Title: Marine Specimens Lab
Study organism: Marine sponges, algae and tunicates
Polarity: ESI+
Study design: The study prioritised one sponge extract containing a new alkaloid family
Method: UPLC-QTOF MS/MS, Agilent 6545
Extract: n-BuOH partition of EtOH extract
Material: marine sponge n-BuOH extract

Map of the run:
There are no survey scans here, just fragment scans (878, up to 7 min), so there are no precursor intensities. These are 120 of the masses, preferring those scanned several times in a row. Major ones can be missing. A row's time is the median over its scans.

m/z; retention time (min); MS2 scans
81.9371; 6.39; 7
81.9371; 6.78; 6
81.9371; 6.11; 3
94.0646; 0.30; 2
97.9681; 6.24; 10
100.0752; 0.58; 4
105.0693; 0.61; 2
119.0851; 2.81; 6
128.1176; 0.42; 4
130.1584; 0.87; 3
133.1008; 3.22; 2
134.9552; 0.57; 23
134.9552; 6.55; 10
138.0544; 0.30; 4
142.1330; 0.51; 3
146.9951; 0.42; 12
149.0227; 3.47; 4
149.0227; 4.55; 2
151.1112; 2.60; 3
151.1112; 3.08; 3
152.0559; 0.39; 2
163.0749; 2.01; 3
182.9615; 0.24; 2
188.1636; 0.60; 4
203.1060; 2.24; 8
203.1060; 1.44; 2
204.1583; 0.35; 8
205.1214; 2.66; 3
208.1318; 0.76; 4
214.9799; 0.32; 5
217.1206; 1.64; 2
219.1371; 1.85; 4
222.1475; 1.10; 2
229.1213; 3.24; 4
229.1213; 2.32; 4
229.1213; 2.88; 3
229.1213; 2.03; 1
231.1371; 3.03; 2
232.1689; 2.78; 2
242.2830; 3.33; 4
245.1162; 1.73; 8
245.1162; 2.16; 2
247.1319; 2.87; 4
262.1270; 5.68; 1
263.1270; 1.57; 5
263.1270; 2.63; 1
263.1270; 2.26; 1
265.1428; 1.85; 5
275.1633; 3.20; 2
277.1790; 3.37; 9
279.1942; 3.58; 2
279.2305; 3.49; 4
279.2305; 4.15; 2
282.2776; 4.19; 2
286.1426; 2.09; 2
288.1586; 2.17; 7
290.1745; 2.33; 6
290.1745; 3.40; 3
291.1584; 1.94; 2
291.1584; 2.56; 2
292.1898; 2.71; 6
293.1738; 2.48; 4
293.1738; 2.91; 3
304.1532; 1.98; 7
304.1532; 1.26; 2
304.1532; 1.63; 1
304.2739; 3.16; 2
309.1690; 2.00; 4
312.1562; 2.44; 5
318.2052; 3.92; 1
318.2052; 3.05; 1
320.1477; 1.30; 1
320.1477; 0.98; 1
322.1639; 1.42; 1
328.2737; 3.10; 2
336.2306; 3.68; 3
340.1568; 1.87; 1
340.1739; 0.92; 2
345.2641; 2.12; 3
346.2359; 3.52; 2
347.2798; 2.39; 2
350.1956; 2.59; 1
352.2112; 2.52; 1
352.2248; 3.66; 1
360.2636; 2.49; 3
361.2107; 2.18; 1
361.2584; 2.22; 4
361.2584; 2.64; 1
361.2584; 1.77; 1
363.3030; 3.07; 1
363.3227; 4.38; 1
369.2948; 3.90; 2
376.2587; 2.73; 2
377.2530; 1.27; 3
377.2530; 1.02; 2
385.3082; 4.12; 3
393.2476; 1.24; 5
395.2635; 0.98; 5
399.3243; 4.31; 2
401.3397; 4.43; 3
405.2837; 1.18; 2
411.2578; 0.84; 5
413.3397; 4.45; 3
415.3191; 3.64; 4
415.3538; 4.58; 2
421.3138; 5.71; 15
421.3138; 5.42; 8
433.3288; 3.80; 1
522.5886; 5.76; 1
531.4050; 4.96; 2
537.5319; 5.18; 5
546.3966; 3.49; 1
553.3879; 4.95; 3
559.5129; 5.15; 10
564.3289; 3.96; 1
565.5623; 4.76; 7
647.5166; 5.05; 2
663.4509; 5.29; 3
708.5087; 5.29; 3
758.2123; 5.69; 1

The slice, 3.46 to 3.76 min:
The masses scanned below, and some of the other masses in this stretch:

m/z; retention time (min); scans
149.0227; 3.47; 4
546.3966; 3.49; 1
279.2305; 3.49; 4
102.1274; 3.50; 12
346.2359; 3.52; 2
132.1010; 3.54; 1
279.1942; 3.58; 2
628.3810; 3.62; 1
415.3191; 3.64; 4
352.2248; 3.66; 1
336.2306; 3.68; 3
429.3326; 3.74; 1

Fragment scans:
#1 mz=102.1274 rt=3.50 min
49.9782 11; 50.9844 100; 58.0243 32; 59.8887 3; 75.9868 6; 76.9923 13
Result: Tentative composition C6H16N+. Much of the strong signal is not assigned to this ion.

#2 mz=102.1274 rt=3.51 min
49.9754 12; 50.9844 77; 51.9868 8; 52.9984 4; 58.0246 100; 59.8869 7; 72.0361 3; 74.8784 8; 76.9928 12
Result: Tentative composition C6H16N+. Much of the strong signal is not assigned to this ion.

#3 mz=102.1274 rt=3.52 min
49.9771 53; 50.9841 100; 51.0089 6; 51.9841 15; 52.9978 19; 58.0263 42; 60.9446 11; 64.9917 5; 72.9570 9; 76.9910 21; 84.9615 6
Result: Tentative composition C6H16N+. Much of the strong signal is not assigned to this ion.

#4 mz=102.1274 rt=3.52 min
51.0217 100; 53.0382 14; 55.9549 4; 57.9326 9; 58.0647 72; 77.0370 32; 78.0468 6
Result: C6H16N+; most likely C6H15N as [M+H]+. No structure assigned.

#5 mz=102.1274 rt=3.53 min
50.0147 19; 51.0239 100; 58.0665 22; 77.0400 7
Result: C6H16N+; most likely C6H15N as [M+H]+. No structure assigned.

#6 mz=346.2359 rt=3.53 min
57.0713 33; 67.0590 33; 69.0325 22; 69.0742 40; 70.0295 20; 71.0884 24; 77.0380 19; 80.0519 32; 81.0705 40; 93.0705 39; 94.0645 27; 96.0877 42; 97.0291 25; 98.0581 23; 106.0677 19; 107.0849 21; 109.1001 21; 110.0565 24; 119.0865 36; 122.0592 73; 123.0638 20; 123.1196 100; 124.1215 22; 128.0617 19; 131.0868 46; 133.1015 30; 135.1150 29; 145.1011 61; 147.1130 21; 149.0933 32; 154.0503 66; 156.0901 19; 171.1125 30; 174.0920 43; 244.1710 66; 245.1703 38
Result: Tentative composition C21H32NO3+. (p = 0.57).
Peak assignments: 244.1710 C16H22NO+ | 174.0920 C11H12NO+ | 154.0503 C7H8NO3+ | 145.1011 C11H13+ | 133.1015 C10H13+ | 131.0868 C10H11+ | 122.0592 C7H8NO+ | 119.0865 C9H11+ | 109.1001 C8H13+ | 107.0849 C8H11+ | 97.0291 C5H5O2+ | 94.0645 C6H8N+ | 93.0705 C7H9+ | 81.0705 C6H9+ | 77.0380 C6H5+ | 70.0295 C3H4NO+ | 69.0325 C4H5O+ | 57.0713 C4H9+

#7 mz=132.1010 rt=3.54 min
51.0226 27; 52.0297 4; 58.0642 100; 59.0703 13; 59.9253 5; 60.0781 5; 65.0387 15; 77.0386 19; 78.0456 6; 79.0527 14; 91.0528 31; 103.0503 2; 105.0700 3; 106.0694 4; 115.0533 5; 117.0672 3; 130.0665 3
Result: C6H14NO2+; most likely C6H13NO2 as [M+H]+. No structure assigned. This scan alone may not settle the call. (p = 0.82).
Peak assignments: 79.0527 C6H7+ | 65.0387 C5H5+ | 58.0642 C3H8N+ | 51.0226 C4H3+

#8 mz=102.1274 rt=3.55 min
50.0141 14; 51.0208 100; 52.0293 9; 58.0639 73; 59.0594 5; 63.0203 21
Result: The ion is C6H16N+. This scan alone may not settle the call. Much of the strong signal is not assigned to this ion.

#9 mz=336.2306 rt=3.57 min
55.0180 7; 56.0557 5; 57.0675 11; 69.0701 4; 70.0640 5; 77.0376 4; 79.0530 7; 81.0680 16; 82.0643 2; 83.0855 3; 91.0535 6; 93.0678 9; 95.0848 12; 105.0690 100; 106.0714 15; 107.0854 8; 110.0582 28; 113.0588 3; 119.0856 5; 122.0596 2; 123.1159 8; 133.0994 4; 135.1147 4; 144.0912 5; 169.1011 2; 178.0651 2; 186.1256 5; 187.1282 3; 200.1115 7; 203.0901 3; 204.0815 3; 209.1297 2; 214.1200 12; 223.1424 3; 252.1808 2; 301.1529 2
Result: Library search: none. No formula scored well. Small ions: 107.0854 C8H11+, 70.0640 C4H8N+, 55.0180 C3H3O+.

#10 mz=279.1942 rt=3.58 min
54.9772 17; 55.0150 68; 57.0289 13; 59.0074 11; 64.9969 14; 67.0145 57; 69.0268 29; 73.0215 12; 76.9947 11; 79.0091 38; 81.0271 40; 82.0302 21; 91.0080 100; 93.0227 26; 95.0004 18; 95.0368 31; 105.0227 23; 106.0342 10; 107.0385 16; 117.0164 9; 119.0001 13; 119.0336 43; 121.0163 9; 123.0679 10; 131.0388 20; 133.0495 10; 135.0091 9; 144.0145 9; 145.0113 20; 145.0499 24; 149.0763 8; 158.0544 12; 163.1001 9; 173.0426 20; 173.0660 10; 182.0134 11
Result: The ion is C17H27O3+. This scan alone may not settle the call. Much of the strong signal is not assigned to this ion.

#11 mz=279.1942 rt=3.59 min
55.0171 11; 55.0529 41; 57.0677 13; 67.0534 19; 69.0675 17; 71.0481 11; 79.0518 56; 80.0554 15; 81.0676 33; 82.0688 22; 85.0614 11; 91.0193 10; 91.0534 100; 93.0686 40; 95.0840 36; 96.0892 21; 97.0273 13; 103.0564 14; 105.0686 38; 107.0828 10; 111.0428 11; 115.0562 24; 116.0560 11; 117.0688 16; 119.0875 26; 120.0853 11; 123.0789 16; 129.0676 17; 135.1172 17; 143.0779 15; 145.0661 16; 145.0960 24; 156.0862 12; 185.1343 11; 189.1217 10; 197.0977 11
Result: The ion is C17H27O3+.

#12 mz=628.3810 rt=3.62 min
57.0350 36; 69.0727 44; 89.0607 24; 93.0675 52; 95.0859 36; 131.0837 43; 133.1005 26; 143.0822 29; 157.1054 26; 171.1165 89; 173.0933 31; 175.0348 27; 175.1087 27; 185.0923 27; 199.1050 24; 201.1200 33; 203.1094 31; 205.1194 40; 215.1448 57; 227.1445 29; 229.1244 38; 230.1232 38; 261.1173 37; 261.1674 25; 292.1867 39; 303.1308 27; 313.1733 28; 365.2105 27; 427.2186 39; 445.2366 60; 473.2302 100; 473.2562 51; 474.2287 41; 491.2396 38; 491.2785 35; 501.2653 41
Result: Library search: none. No formula scored well. Small ions: 95.0859 C7H11+, 89.0607 C4H9O2+.

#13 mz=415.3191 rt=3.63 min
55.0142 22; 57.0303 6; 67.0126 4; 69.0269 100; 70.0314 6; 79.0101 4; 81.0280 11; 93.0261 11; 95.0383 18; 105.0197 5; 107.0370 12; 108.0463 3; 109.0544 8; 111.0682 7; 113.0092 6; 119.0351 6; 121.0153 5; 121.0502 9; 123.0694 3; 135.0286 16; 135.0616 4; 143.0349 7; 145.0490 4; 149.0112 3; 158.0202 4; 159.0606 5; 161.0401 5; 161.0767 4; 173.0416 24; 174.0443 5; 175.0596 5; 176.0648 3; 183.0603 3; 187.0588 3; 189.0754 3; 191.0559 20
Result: The ion is C27H43O3+. This scan alone may not settle the call. Much of the strong signal is not assigned to this ion.

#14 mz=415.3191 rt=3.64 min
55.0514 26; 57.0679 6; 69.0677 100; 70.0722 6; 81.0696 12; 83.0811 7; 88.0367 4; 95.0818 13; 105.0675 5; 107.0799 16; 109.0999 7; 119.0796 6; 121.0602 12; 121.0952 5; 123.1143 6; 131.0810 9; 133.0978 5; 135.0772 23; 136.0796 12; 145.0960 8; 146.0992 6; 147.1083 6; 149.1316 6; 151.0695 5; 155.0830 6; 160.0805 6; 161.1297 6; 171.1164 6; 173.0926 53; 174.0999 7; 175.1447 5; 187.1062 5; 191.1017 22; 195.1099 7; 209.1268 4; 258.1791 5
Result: The ion is C27H43O3+. Much of the strong signal is not assigned to this ion.

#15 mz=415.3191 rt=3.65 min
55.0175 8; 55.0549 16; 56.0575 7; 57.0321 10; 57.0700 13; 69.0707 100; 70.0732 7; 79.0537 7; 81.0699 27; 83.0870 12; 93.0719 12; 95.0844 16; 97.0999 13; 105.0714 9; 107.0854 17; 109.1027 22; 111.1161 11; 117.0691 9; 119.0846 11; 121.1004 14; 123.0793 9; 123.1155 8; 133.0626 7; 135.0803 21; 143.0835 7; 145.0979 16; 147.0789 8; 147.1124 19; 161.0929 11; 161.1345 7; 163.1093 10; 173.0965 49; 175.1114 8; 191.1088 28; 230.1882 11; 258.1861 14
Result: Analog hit: Ergosterol peroxide | CC(C)C(C)C=CC(C)C1CCC2C1(C)CCC1C23C=CC2(CC(O)CCC12C)OO3 | [M+H]+ | delta -14.0157 | -CH2. Ion C27H43O3+, neutral C27H42O3. The link is tentative.
Peak assignments: 175.1114 C12H15O+ | 173.0965 C12H13O+ | 147.0789 C10H11O+ | 135.0803 C9H11O+ | 123.1155 C9H15+ | 121.1004 C9H13+ | 119.0846 C9H11+ | 117.0691 C9H9+ | 107.0854 C8H11+ | 97.0999 C7H13+ | 95.0844 C7H11+ | 81.0699 C6H9+ | 79.0537 C6H7+ | 69.0707 C5H9+ | 57.0700 C4H9+ | 55.0549 C4H7+

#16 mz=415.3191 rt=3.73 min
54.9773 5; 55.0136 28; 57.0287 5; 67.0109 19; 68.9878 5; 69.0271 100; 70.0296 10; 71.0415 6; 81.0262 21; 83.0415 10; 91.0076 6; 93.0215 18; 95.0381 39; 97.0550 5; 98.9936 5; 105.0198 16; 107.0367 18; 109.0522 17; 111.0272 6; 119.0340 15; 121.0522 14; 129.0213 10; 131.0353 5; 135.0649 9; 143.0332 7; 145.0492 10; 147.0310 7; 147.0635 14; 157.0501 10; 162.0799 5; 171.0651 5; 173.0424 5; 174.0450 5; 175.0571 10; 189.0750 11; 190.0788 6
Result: The ion is C27H43O3+. This scan alone may not settle the call. Much of the strong signal is not assigned to this ion.

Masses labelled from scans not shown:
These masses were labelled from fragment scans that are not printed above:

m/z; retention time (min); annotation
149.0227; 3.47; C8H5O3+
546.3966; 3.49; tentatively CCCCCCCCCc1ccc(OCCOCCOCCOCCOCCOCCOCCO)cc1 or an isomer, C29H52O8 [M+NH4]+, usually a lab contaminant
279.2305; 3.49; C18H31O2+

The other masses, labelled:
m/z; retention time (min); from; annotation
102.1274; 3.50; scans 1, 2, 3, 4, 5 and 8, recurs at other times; probably C6H15N [M+H]+ (perhaps background, or a peak's tail)
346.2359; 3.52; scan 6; tentatively C21H32NO3+
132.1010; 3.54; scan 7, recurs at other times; probably C6H13NO2 [M+H]+ (perhaps background, or a peak's tail)
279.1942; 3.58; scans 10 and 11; probably C17H27O3+ (the spectrum may be mixed)
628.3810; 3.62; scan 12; unknown
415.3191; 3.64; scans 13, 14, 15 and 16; probably C27H42O3 [M+H]+
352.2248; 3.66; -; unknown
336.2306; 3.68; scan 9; unknown
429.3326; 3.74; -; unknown